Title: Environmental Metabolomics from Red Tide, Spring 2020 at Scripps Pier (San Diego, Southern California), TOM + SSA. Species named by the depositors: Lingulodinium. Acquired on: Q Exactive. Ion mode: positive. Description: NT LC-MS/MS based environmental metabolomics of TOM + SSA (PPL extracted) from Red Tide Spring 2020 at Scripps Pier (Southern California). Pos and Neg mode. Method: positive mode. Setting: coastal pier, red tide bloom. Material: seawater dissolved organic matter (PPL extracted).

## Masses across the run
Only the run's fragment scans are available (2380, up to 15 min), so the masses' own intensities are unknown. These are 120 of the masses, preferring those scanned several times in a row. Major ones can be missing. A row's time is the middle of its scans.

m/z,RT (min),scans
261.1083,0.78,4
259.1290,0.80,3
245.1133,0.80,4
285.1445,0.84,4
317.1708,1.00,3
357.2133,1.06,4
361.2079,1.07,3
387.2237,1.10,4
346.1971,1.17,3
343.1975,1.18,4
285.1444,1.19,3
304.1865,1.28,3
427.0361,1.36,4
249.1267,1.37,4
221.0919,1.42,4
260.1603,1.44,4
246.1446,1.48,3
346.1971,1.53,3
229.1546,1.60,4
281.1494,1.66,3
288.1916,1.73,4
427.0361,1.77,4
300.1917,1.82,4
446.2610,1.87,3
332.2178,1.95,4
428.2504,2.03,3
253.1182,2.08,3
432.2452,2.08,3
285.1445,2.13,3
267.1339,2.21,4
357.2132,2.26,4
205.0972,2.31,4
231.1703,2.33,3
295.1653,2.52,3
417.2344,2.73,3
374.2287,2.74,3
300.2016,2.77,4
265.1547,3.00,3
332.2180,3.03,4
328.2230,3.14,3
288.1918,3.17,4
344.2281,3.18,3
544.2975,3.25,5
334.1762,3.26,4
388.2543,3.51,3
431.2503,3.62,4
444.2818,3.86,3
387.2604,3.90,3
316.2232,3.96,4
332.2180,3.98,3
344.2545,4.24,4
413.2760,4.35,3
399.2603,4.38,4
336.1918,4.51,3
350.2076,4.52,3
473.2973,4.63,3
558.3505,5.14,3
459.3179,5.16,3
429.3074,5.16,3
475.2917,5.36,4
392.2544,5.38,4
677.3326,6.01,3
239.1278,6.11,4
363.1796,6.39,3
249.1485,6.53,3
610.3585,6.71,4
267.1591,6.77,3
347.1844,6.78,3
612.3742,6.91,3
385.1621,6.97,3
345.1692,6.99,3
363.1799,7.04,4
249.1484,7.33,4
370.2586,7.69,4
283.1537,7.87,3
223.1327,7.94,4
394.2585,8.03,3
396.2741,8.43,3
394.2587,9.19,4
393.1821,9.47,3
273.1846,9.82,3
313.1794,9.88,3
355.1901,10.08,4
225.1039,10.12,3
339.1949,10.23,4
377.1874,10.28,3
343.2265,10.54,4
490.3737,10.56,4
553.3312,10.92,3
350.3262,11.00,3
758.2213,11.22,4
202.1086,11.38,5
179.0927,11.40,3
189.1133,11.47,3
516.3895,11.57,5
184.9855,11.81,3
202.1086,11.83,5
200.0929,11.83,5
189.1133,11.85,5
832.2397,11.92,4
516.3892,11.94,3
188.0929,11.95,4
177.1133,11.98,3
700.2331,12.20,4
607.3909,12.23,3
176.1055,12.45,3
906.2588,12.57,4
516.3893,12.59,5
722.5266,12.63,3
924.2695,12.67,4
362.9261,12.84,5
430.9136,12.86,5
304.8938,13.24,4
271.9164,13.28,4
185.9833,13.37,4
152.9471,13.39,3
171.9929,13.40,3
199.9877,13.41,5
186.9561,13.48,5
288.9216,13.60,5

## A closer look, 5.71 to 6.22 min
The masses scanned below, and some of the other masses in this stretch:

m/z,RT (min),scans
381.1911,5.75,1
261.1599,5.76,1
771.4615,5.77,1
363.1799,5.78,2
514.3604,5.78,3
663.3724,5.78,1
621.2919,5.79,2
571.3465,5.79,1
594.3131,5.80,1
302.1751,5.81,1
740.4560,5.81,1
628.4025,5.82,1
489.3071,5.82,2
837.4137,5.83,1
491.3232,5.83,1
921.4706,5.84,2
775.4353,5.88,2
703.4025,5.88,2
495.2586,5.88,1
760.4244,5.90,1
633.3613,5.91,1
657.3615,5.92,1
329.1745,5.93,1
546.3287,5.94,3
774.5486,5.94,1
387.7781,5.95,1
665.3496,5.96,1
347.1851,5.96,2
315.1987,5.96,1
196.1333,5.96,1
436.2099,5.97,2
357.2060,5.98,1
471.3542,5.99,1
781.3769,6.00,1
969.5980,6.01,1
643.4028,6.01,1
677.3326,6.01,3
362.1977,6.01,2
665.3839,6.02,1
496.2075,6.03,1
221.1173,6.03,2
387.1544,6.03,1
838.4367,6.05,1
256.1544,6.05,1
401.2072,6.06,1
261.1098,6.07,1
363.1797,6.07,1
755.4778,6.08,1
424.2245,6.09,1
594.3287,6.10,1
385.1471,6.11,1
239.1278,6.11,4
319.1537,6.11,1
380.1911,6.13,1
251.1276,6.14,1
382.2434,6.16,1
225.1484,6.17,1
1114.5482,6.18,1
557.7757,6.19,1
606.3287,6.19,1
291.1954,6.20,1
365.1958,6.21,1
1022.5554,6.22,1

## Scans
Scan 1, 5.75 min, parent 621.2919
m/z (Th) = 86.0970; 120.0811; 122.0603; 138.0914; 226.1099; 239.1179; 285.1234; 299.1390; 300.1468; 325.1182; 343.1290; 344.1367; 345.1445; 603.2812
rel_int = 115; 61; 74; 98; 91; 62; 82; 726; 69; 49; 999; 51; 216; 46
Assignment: Ion C33H41N4O8+, likely [M+H]+ of C33H40N4O8; structure open. Confidence 0.97. Class: Tetrapyrroles and derivatives.
Peak assignments:
  603.2812 C33H39N4O7+ (H2O lost)
  345.1445 C18H21N2O5+
  343.1290 C18H19N2O5+
  325.1182 C18H17N2O4+
  299.1390 C17H19N2O3+
  285.1234 C16H17N2O3+
  239.1179 C15H15N2O+
  138.0914 C8H12NO+
  122.0603 C7H8NO+
  86.0970 C5H12N+
Possible structures for C33H40N4O8 [M+H]+ (probability):
  16% C=CC1=C(C)C(=O)NC1(O)Cc1[nH]c(Cc2[nH]c3c(c2C)C(=O)CC3=C2NC(C(=O)O)C(C)C2CCC(=O)O)c(CC)c1CO
  4% C=CC1=C(C)C(=O)NC1(O)Cc1[nH]c(Cc2[nH]c3c(c2C)C(=O)CC3=C2NC(CC(=O)O)C(C)C2CC(=O)O)c(CC)c1CO
  80% none of these

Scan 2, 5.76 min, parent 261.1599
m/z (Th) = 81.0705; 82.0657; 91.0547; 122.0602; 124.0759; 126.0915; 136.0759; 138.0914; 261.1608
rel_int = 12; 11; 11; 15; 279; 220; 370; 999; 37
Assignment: The ion is C15H21N2O2+. Confidence 1.00.
Peak assignments:
  261.1608 precursor
  138.0914 C8H12NO+ (C7H9NO lost)
  136.0759 C8H10NO+ (C7H11NO lost)
  126.0915 C7H12NO+ (C8H9NO lost)
  124.0759 C7H10NO+ (C8H11NO lost)

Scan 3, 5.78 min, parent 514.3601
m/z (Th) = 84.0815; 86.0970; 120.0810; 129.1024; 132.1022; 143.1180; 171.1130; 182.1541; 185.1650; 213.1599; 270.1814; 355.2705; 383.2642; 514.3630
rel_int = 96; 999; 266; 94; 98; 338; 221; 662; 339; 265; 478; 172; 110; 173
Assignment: Ion C25H48N5O6+, likely [M+H]+ of C25H47N5O6; structure open. Confidence 0.91.
Peak assignments:
  514.3630 precursor
  355.2705 C18H35N4O3+ (C7H13NO3 lost)
  270.1814 C13H24N3O3+
  213.1599 C11H21N2O2+
  185.1650 C10H21N2O+
  182.1541 C11H20NO+
  171.1130 C8H15N2O2+
  143.1180 C7H15N2O+
  132.1022 C6H14NO2+
  86.0970 C5H12N+
  84.0815 C5H10N+

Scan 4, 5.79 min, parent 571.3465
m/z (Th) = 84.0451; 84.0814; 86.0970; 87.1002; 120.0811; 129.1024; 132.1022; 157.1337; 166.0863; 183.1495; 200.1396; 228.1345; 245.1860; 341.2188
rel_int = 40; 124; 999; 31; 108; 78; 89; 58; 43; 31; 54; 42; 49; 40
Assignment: By mass alone: 157.1337 C8H17N2O+, 132.1022 C6H14NO2+, 86.0970 C5H12N+, 84.0814 C5H10N+. Formula: undetermined. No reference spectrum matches.

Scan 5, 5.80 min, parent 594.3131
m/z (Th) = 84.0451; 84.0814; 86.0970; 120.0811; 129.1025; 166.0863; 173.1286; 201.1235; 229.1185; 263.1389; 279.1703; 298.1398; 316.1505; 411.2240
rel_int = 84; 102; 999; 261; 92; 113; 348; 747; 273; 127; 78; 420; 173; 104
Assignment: Ion C28H44N5O9+, likely [M+H]+ of C28H43N5O9; structure open. Confidence 0.98.
Peak assignments:
  411.2240 C19H31N4O6+ (C9H13NO3 lost)
  316.1505 C13H22N3O6+
  298.1398 C13H20N3O5+
  279.1703 C15H23N2O3+
  263.1389 C14H19N2O3+
  229.1185 C10H17N2O4+
  201.1235 C9H17N2O3+
  173.1286 C8H17N2O2+
  166.0863 C9H12NO2+
  86.0970 C5H12N+
  84.0814 C5H10N+
  84.0451 C4H6NO+

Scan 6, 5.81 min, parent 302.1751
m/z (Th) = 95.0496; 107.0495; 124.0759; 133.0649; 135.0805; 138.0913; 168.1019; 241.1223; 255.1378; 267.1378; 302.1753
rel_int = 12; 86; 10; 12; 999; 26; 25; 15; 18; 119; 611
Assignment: The ion is C18H24NO3+. Confidence 1.00. Class: Benzene and substituted derivatives.
Peak assignments:
  302.1753 precursor
  267.1378 C18H19O2+ (H2O + NH3 lost)
  135.0805 C9H11O+ (C9H13NO2 lost)
  107.0495 C7H7O+ (C11H17NO2 lost)

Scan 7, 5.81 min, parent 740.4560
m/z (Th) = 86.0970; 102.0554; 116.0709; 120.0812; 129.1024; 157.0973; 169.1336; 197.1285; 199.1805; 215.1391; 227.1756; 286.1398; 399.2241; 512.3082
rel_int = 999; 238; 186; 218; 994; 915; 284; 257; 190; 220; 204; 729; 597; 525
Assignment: Ion C35H62N7O10+, likely [M+H]+ of C35H61N7O10; structure open. Confidence 0.98. Class: Carboxylic acids and derivatives.
Peak assignments:
  512.3082 C24H42N5O7+
  286.1398 C12H20N3O5+
  227.1756 C12H23N2O2+
  215.1391 C10H19N2O3+
  199.1805 C11H23N2O+
  197.1285 C10H17N2O2+
  169.1336 C9H17N2O+
  157.0973 C7H13N2O2+
  116.0709 C5H10NO2+
  102.0554 C4H8NO2+
  86.0970 C5H12N+

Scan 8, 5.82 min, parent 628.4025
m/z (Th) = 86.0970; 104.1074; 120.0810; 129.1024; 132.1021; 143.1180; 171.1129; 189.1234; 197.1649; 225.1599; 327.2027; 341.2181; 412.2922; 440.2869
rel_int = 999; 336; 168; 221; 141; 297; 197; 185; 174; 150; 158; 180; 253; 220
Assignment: Ion C29H54N7O8+, likely [M+H]+ of C29H53N7O8; structure open. Confidence 0.97.
Peak assignments:
  440.2869 C21H38N5O5+ (C8H16N2O3 lost)
  225.1599 C12H21N2O2+
  197.1649 C11H21N2O+
  189.1234 C8H17N2O3+
  171.1129 C8H15N2O2+
  143.1180 C7H15N2O+
  132.1021 C6H14NO2+
  104.1074 C5H14NO+
  86.0970 C5H12N+

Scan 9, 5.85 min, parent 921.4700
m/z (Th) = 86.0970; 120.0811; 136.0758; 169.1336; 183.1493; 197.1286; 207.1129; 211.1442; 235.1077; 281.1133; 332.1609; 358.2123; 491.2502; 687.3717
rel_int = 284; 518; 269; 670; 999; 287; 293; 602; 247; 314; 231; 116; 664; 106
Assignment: Ion C46H65N8O12+, likely [M+H]+ of C46H64N8O12; structure open. Confidence 0.94.
Peak assignments:
  687.3717 C34H51N6O9+
  358.2123 C20H28N3O3+
  332.1609 C17H22N3O4+
  281.1133 C13H17N2O5+
  235.1077 C12H15N2O3+
  211.1442 C11H19N2O2+
  207.1129 C11H15N2O2+
  197.1286 C10H17N2O2+
  183.1493 C10H19N2O+
  169.1336 C9H17N2O+
  136.0758 C8H10NO+
  86.0970 C5H12N+

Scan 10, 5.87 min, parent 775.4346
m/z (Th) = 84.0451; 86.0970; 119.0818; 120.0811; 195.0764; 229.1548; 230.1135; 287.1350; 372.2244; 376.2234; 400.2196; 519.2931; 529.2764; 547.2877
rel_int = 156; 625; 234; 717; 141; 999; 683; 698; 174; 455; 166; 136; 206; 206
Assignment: Ion C37H59N8O10+, likely [M+H]+ of C37H58N8O10; structure open. Confidence 0.95.
Peak assignments:
  547.2877 C26H39N6O7+
  376.2234 C20H30N3O4+
  230.1135 C9H16N3O4+
  229.1548 C11H21N2O3+
  195.0764 C9H11N2O3+
  119.0818 C4H11N2O2+
  86.0970 C5H12N+
  84.0451 C4H6NO+

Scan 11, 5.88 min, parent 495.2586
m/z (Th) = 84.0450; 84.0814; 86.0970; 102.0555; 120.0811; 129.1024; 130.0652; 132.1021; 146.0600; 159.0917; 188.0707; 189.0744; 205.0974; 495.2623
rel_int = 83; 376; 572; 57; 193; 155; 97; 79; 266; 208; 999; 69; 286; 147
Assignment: Best ion formula, uncertain: C27H35N4O5+. A better scan would help confirm this. Confidence 0.68.
Peak assignments:
  495.2623 precursor
  205.0974 C11H13N2O2+
  188.0707 C11H10NO2+
  159.0917 C10H11N2+
  146.0600 C9H8NO+
  132.1021 C6H14NO2+
  130.0652 C9H8N+
  102.0555 C4H8NO2+
  86.0970 C5H12N+
  84.0814 C5H10N+
  84.0450 C4H6NO+
Possible structures for C27H34N4O5 [M+H]+ (probability):
  10% COC(=O)C(Cc1ccccc1)NC(=O)C(Cc1ccccc1)NC(=O)C(C)NC(=O)C1CCCN1 (in silico)
  90% none of these

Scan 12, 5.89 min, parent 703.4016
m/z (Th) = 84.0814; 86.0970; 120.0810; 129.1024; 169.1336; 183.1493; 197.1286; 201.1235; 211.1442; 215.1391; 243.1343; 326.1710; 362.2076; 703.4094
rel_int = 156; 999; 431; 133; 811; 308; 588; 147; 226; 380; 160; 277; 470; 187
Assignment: Ion C35H55N6O9+, likely [M+H]+ of C35H54N6O9; structure open. Confidence 0.99.
Peak assignments:
  703.4094 precursor
  362.2076 C19H28N3O4+
  326.1710 C15H24N3O5+
  243.1343 C11H19N2O4+
  215.1391 C10H19N2O3+
  211.1442 C11H19N2O2+
  201.1235 C9H17N2O3+
  197.1286 C10H17N2O2+
  183.1493 C10H19N2O+
  169.1336 C9H17N2O+
  86.0970 C5H12N+
  84.0814 C5H10N+

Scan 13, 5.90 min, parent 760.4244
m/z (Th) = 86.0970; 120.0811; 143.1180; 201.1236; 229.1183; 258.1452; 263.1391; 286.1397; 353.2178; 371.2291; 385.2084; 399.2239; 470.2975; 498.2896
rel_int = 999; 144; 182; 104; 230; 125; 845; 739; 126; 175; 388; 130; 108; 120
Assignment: By mass alone: 143.1180 C7H15N2O+, 86.0970 C5H12N+. Formula: undetermined. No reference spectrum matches.

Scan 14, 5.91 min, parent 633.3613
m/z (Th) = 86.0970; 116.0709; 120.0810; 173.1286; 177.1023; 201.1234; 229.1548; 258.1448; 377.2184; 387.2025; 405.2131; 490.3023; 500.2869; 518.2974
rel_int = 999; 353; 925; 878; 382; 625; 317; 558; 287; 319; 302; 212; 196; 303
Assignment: Ion C31H49N6O8+, likely [M+H]+ of C31H48N6O8; structure open. Confidence 0.99.
Peak assignments:
  518.2974 C26H40N5O6+ (C5H9NO2 lost)
  500.2869 C26H38N5O5+ (C5H11NO3 lost)
  490.3023 C25H40N5O5+ (C6H9NO3 lost)
  405.2131 C20H29N4O5+
  258.1448 C11H20N3O4+
  229.1548 C11H21N2O3+
  201.1234 C9H17N2O3+
  177.1023 C10H13N2O+
  173.1286 C8H17N2O2+
  116.0709 C5H10NO2+
  86.0970 C5H12N+

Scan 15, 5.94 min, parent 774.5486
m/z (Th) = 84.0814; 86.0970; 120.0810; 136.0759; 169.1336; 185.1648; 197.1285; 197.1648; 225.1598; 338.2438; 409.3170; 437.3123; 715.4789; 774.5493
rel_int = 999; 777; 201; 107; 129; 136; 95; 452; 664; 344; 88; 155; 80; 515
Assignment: By mass alone: 169.1336 C9H17N2O+, 136.0759 C8H10NO+, 86.0970 C5H12N+, 84.0814 C5H10N+. Formula: undetermined. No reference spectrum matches.

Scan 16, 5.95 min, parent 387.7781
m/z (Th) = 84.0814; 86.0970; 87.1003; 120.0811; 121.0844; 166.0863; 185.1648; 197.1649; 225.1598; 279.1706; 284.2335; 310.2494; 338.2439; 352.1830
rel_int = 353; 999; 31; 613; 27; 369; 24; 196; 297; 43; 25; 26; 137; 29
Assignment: By mass alone: 86.0970 C5H12N+, 84.0814 C5H10N+. Formula: undetermined. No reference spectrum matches.

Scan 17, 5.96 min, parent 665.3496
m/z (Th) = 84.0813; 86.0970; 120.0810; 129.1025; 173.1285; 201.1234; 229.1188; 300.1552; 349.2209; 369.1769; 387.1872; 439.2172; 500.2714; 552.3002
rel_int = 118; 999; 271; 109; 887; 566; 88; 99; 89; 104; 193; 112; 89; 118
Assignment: Ion C31H49N6O10+, likely [M+H]+ of C31H48N6O10; structure open. Confidence 0.82.
Peak assignments:
  500.2714 C22H38N5O8+ (C9H11NO2 lost)
  387.1872 C16H27N4O7+
  300.1552 C13H22N3O5+
  229.1188 C10H17N2O4+
  201.1234 C9H17N2O3+
  173.1285 C8H17N2O2+
  86.0970 C5H12N+
  84.0813 C5H10N+
Possible structures for C31H48N6O10 [M+H]+ (probability):
  8% CC(C)CC(NC(=O)C(CCC(=O)O)NC(=O)CNC(=O)C(NC(=O)C(N)C(C)O)C(C)C)C(=O)NC(Cc1ccccc1)C(=O)O (in silico)
  5% CC(C)CC(NC(=O)C(Cc1ccccc1)NC(=O)C(C)NC(=O)C(NC(=O)C(N)C(C)C)C(C)O)C(=O)NC(CC(=O)O)C(=O)O
  4% CC(C)CC(NC(=O)C(N)CO)C(=O)NCC(=O)NC(CCC(=O)O)C(=O)NC(CC(C)C)C(=O)NC(Cc1ccccc1)C(=O)O (in silico)
  83% none of these

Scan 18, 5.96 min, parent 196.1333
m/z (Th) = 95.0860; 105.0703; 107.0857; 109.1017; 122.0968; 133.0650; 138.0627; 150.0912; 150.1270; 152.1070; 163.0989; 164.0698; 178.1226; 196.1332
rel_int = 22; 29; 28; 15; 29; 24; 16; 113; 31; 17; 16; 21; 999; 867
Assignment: The ion is C11H18NO2+. Confidence 1.00.
Peak assignments:
  196.1332 precursor
  178.1226 C11H16NO+ (H2O lost)
  150.0912 C9H12NO+ (C2H6O lost)

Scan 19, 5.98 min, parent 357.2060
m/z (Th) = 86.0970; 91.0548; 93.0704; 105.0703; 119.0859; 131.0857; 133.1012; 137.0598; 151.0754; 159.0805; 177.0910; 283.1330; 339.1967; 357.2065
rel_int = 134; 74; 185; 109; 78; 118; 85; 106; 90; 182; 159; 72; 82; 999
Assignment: Losses from the precursor: H2O to 339.1967. By mass alone: 133.1012 C10H13+, 131.0857 C10H11+, 119.0859 C9H11+, 105.0703 C8H9+, 93.0704 C7H9+, 91.0548 C7H7+, 86.0970 C5H12N+. Formula: undetermined. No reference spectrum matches.

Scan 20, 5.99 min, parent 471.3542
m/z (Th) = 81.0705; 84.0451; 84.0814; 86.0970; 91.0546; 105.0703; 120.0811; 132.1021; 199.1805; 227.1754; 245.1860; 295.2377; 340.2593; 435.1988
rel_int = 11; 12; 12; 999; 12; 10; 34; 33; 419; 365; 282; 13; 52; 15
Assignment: Ion C24H47N4O5+, likely [M+H]+ of C24H46N4O5; structure open. Confidence 0.99.
Peak assignments:
  340.2593 C18H34N3O3+ (C6H13NO2 lost)
  245.1860 C12H25N2O3+
  227.1754 C12H23N2O2+
  199.1805 C11H23N2O+
  86.0970 C5H12N+

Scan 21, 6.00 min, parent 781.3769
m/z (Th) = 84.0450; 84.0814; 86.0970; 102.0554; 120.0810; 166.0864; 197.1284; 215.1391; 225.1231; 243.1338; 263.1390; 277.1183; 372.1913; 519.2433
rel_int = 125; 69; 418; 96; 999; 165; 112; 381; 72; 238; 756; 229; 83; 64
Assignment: Ion C39H53N6O11+, likely [M+H]+ of C39H52N6O11; structure open. Confidence 0.80.
Peak assignments:
  372.1913 C20H26N3O4+
  277.1183 C14H17N2O4+
  263.1390 C14H19N2O3+
  243.1338 C11H19N2O4+
  225.1231 C11H17N2O3+
  215.1391 C10H19N2O3+
  197.1284 C10H17N2O2+
  166.0864 C9H12NO2+
  102.0554 C4H8NO2+
  86.0970 C5H12N+
  84.0814 C5H10N+
  84.0450 C4H6NO+
Possible structures for C39H52N6O11 [M+H]+ (probability):
  11% CCC(C)C1NC(=O)C(CC(=O)O)N(C)C(=O)C(Cc2ccccc2)NC(=O)C(CC(C)C)NC(=O)C(Cc2ccc(O)cc2)NC(=O)C(CC(=O)O)NC1=O (in silico)
  89% none of these

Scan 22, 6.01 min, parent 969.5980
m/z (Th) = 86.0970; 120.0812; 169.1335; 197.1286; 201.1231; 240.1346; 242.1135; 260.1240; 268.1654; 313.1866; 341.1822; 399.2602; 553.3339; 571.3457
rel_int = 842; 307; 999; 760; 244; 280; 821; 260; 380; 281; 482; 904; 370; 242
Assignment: By mass alone: 169.1335 C9H17N2O+, 86.0970 C5H12N+. Formula: undetermined. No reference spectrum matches.

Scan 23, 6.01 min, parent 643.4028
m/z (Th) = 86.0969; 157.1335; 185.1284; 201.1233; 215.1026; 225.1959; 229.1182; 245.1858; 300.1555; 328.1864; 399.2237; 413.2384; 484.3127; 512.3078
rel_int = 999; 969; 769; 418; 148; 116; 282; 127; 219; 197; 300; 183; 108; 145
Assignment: Ion C30H55N6O9+, likely [M+H]+ of C30H54N6O9; structure open. Confidence 0.99. Class: Carboxylic acids and derivatives.
Peak assignments:
  512.3078 C24H42N5O7+ (C6H13NO2 lost)
  484.3127 C23H42N5O6+ (C7H13NO3 lost)
  399.2237 C18H31N4O6+
  328.1864 C15H26N3O5+
  300.1555 C13H22N3O5+
  245.1858 C12H25N2O3+
  229.1182 C10H17N2O4+
  225.1959 C13H25N2O+
  215.1026 C9H15N2O4+
  201.1233 C9H17N2O3+
  185.1284 C9H17N2O2+
  157.1335 C8H17N2O+
  86.0969 C5H12N+

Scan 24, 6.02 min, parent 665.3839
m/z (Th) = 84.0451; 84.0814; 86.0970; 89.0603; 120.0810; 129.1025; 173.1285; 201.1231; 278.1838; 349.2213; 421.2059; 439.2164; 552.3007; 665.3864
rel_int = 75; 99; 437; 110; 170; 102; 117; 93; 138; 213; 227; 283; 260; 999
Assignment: Appears at about the same time as scan 23, and the two masses fit one molecule, C30H54N6O9, as [M+H]+ there and [M+Na]+ here. The ion is then C30H54N6NaO9+.
Peak assignments:
  665.3864 precursor
  552.3007 C24H43N5NaO8+ (C6H11NO lost)
  278.1838 C13H25N3NaO2+
  201.1231 C9H17N2O3+
  173.1285 C8H17N2O2+
  89.0603 C4H9O2+
  86.0970 C5H12N+
  84.0814 C5H10N+
  84.0451 C4H6NO+

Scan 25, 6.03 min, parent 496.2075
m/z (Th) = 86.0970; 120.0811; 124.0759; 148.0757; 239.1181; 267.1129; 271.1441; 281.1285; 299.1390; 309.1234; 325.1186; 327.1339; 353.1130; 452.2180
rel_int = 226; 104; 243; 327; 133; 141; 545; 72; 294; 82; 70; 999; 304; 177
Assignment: Ion C26H30N3O7+, likely [M+H]+ of C26H29N3O7; structure open. Confidence 0.91. Class: Tetrapyrroles and derivatives.
Peak assignments:
  452.2180 C25H30N3O5+ (CO2 lost)
  353.1130 C19H17N2O5+ (C7H13NO2 lost)
  327.1339 C18H19N2O4+ (C8H11NO3 lost)
  325.1186 C18H17N2O4+ (C8H13NO3 lost)
  309.1234 C18H17N2O3+ (C8H13NO4 lost)
  299.1390 C17H19N2O3+ (C9H11NO4 lost)
  281.1285 C17H17N2O2+
  271.1441 C16H19N2O2+
  267.1129 C16H15N2O2+
  239.1181 C15H15N2O+
  148.0757 C9H10NO+
  124.0759 C7H10NO+
  86.0970 C5H12N+

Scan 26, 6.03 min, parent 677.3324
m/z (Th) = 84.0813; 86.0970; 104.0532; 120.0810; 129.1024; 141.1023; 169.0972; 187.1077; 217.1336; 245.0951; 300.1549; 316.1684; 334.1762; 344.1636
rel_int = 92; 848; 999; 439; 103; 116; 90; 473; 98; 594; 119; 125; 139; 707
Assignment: By mass alone: 169.0972 C8H13N2O2+, 141.1023 C7H13N2O+, 86.0970 C5H12N+, 84.0813 C5H10N+. Formula: undetermined. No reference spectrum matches.

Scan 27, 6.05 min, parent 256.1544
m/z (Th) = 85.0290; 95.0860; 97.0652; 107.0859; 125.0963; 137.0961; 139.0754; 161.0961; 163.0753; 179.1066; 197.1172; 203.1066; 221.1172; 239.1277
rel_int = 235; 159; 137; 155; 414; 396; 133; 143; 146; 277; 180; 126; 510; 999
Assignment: The ion is C13H22NO4+. Confidence 1.00.
Peak assignments:
  239.1277 C13H19O4+ (NH3 lost)
  221.1172 C13H17O3+ (H2O + NH3 lost)
  203.1066 C13H15O2+ (2 H2O + NH3 lost)
  197.1172 C11H17O3+ (C2H5NO lost)
  179.1066 C11H15O2+ (C2H7NO2 lost)
  163.0753 C10H11O2+
  161.0961 C11H13O+
  139.0754 C8H11O2+ (C5H11NO2 lost)
  137.0961 C9H13O+ (C4H9NO3 lost)
  125.0963 C8H13O+ (C5H9NO3 lost)
  107.0859 C8H11+ (C5H11NO4 lost)
  97.0652 C6H9O+ (C7H13NO3 lost)
  95.0860 C7H11+ (C6H11NO4 lost)
  85.0290 C4H5O2+ (C9H17NO2 lost)

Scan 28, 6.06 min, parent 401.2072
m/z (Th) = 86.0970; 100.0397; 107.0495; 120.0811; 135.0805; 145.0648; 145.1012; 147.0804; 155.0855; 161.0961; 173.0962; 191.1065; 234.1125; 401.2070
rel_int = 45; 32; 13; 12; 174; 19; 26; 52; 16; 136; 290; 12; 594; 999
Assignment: Ion C22H29N2O5+, likely [M+H]+ of C22H28N2O5; structure open. Confidence 0.88.
Peak assignments:
  401.2070 precursor
  234.1125 C13H16NO3+ (C9H13NO2 lost)
  173.0962 C12H13O+
  161.0961 C11H13O+
  147.0804 C10H11O+
  145.1012 C11H13+
  135.0805 C9H11O+
  100.0397 C4H6NO2+
  86.0970 C5H12N+
Possible structures for C22H28N2O5 [M+H]+ (probability):
  20% CC(Cc1ccc(OCC2CNC(=O)O2)cc1)NCC(O)COc1ccccc1 (in silico)
  80% none of these

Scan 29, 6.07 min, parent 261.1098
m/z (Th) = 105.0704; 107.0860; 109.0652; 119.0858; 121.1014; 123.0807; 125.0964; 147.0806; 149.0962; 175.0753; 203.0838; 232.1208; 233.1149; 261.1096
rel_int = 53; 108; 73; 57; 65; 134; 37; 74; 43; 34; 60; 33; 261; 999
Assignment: The ion is C13H18NaO4+. This ion alone may not settle the call. Confidence 0.97.
Peak assignments:
  261.1096 precursor
  233.1149 C12H18NaO3+ (CO lost)
  175.0753 C11H11O2+
  149.0962 C10H13O+ (C3H5NaO3 lost)
  147.0806 C10H11O+ (C3H7NaO3 lost)
  125.0964 C8H13O+ (C5H5NaO3 lost)
  123.0807 C8H11O+ (C5H7NaO3 lost)
  121.1014 C9H13+ (C4H5NaO4 lost)
  119.0858 C9H11+ (C4H7NaO4 lost)
  109.0652 C7H9O+ (C6H9NaO3 lost)
  107.0860 C8H11+ (C5H7NaO4 lost)
  105.0704 C8H9+ (C5H9NaO4 lost)

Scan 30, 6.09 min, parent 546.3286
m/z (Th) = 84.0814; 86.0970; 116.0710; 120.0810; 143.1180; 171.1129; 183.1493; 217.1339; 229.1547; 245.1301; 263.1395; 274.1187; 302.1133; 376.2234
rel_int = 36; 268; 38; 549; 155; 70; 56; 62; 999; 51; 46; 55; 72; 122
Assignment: Ion C28H44N5O6+, likely [M+H]+ of C28H43N5O6; structure open. Confidence 0.99.
Peak assignments:
  376.2234 C20H30N3O4+ (C8H14N2O2 lost)
  302.1133 C15H16N3O4+
  274.1187 C14H16N3O3+
  263.1395 C14H19N2O3+
  229.1547 C11H21N2O3+
  217.1339 C13H17N2O+
  183.1493 C10H19N2O+
  171.1129 C8H15N2O2+
  143.1180 C7H15N2O+
  86.0970 C5H12N+

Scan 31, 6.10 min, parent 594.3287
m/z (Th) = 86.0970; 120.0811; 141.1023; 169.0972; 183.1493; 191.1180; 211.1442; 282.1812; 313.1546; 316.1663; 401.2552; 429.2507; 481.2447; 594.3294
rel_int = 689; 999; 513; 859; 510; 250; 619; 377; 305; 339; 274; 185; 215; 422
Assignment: Ion C32H44N5O6+, likely [M+H]+ of C32H43N5O6; structure open. Confidence 0.99.
Peak assignments:
  594.3294 precursor
  481.2447 C26H33N4O5+ (C6H11NO lost)
  429.2507 C23H33N4O4+ (C9H11NO2 lost)
  401.2552 C22H33N4O3+ (C10H11NO3 lost)
  316.1663 C17H22N3O3+
  313.1546 C18H21N2O3+
  282.1812 C14H24N3O3+
  211.1442 C11H19N2O2+
  191.1180 C11H15N2O+
  183.1493 C10H19N2O+
  169.0972 C8H13N2O2+
  141.1023 C7H13N2O+
  86.0970 C5H12N+

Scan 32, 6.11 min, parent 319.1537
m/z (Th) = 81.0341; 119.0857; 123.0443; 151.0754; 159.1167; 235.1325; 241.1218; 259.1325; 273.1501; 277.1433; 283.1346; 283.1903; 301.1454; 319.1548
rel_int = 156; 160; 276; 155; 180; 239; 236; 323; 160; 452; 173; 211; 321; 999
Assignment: The ion is C18H23O5+. Confidence 0.99.
Peak assignments:
  319.1548 precursor
  277.1433 C16H21O4+ (C2H2O lost)
  259.1325 C16H19O3+ (C2H4O2 lost)
  241.1218 C16H17O2+ (C2H6O3 lost)
  235.1325 C14H19O3+ (C4H4O2 lost)
  159.1167 C12H15+ (C6H8O5 lost)
  151.0754 C9H11O2+ (C9H12O3 lost)
  123.0443 C7H7O2+ (C11H16O3 lost)
  119.0857 C9H11+
  81.0341 C5H5O+
Possible structures for C18H22O5 [M+H]+ (probability):
  12% Laurycolactone A, CC1=CC(=O)C2(C)C1CC(=O)C1(C)C3C(=O)OC(C3C)C(O)C21
  3% 3-hydroxy-5,17-dioxo-4,5-secoestra-2,10-diene-3-oic acid, CC12CCC3C(=CC=C(O)C(=O)O)C(=O)CCC3C1CCC2=O
  85% none of these

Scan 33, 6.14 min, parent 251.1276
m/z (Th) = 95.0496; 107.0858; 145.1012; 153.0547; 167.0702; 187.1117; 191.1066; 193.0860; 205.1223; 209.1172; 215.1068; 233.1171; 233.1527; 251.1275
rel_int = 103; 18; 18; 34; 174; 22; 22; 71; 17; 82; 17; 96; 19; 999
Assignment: Ion C14H19O4+, likely [M+H]+ of C14H18O4; structure open. Confidence 0.77.
Peak assignments:
  251.1275 precursor
  233.1171 C14H17O3+ (H2O lost)
  215.1068 C14H15O2+ (2 H2O lost)
  209.1172 C12H17O3+ (C2H2O lost)
  205.1223 C13H17O2+ (CH2O2 lost)
  193.0860 C11H13O3+ (C3H6O lost)
  191.1066 C12H15O2+ (C2H4O2 lost)
  187.1117 C13H15O+ (CH2O2 + H2O lost)
  167.0702 C9H11O3+ (C5H8O lost)
  153.0547 C8H9O3+ (C6H10O lost)
  145.1012 C11H13+ (C3H6O4 lost)
  107.0858 C8H11+ (C6H8O4 lost)
  95.0496 C6H7O+ (C8H12O3 lost)

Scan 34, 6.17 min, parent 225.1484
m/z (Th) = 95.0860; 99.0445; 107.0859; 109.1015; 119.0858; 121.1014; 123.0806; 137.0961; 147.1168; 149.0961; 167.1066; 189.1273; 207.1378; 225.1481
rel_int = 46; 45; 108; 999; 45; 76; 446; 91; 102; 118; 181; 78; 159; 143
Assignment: Level 3: related to the [M+H-H2O]+ ion of 3-hydroxy-4-decenoic acid, CCCCCC=CC(O)CC(=O)O, with +C3H4O (+56.0262 Da). That gives C13H21O3+. The link is tentative.
Peak assignments:
  225.1481 precursor
  207.1378 C13H19O2+ (H2O lost)
  189.1273 C13H17O+ (2 H2O lost)
  167.1066 C10H15O2+ (C3H6O lost)
  149.0961 C10H13O+ (C3H8O2 lost)
  137.0961 C9H13O+ (C4H8O2 lost)
  123.0806 C8H11O+ (C5H10O2 lost)
  109.1015 C8H13+ (C5H8O3 lost)
  107.0859 C8H11+ (C5H10O3 lost)
  99.0445 C5H7O2+ (C8H14O lost)
  95.0860 C7H11+ (C6H10O3 lost)

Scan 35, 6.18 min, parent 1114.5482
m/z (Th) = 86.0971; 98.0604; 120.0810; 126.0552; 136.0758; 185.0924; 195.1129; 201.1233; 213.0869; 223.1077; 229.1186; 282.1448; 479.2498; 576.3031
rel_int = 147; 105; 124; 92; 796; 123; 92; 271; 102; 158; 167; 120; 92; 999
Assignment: By mass alone: 136.0758 C8H10NO+, 126.0552 C6H8NO2+, 98.0604 C5H8NO+, 86.0971 C5H12N+. Formula: undetermined. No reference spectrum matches.

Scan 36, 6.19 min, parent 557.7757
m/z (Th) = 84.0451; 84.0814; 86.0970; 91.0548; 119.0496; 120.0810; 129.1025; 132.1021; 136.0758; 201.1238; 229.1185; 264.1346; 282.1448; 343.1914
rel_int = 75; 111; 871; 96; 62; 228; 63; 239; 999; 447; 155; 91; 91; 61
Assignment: By mass alone: 136.0758 C8H10NO+, 132.1021 C6H14NO2+, 91.0548 C7H7+, 86.0970 C5H12N+, 84.0814 C5H10N+, 84.0451 C4H6NO+. Formula: undetermined. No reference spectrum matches.

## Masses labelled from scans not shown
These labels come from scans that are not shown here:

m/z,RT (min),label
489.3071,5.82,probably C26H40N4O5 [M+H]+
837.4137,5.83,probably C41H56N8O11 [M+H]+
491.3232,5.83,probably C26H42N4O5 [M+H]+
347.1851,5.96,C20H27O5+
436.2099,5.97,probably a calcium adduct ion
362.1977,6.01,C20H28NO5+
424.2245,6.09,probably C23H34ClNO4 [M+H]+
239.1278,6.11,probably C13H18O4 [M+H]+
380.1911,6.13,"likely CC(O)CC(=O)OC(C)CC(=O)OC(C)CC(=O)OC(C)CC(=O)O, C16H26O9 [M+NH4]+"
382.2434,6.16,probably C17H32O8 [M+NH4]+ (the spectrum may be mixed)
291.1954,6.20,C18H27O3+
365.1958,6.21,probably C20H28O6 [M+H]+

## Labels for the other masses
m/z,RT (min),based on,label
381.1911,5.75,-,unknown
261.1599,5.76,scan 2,C15H21N2O2+
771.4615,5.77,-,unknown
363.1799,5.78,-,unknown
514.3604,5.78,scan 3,probably C25H47N5O6 [M+H]+
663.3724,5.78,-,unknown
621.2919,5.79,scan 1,probably C33H40N4O8 [M+H]+
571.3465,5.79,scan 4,unknown
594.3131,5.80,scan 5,probably C28H43N5O9 [M+H]+
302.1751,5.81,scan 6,C18H24NO3+
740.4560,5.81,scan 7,probably C35H61N7O10 [M+H]+
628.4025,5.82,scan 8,probably C29H53N7O8 [M+H]+
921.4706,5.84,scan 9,probably C46H64N8O12 [M+H]+
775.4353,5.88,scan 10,probably C37H58N8O10 [M+H]+
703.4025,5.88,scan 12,probably C35H54N6O9 [M+H]+
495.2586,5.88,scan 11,tentatively C27H35N4O5+
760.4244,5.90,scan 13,unknown
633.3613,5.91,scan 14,probably C31H48N6O8 [M+H]+
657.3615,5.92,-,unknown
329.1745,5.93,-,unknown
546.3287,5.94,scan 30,probably C28H43N5O6 [M+H]+
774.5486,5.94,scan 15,unknown
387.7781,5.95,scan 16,unknown
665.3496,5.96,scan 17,probably C31H48N6O10 [M+H]+
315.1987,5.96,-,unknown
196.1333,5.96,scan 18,C11H18NO2+
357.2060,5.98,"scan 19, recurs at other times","unknown (perhaps background, or a peak's tail)"
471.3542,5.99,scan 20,probably C24H46N4O5 [M+H]+
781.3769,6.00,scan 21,probably C39H52N6O11 [M+H]+
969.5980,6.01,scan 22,unknown
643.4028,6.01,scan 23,probably C30H54N6O9 [M+H]+
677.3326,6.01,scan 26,unknown
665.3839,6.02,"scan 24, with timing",probably [M+Na]+ of the molecule that gives 643.4028 (C30H54N6O9)
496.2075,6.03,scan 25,probably C26H29N3O7 [M+H]+
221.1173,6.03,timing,probably [M+H-H2O]+ of the molecule that gives 239.1278 (C13H18O4)
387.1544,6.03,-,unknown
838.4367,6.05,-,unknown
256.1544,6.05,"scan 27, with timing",probably [M+NH4]+ of the molecule that gives 239.1278 (C13H18O4)
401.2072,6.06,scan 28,probably C22H28N2O5 [M+H]+
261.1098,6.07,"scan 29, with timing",probably [M+Na]+ of the molecule that gives 239.1278 (C13H18O4)
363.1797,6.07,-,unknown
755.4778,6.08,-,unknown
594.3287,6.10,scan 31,probably C32H43N5O6 [M+H]+
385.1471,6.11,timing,probably [M+Na]+ of the molecule that gives 380.1911 (C16H26O9)
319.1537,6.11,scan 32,C18H23O5+
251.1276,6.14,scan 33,probably C14H18O4 [M+H]+
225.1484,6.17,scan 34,C13H21O3+
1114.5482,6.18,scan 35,unknown
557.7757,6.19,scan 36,unknown
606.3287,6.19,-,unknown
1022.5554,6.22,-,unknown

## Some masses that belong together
- At 6.01 min, 2 masses probably come from one molecule, C30H54N6O9: 643.4028 [M+H]+ and 665.3839 [M+Na]+.
- At 6.11 min, 4 masses probably come from one molecule, C13H18O4: 239.1278 [M+H]+, 261.1098 [M+Na]+, 256.1544 [M+NH4]+ and 221.1173 [M+H-H2O]+.
- At 6.13 min, 2 masses probably come from one molecule, likely CC(O)CC(=O)OC(C)CC(=O)OC(C)CC(=O)OC(C)CC(=O)O (C16H26O9): 380.1911 [M+NH4]+ and 385.1471 [M+Na]+.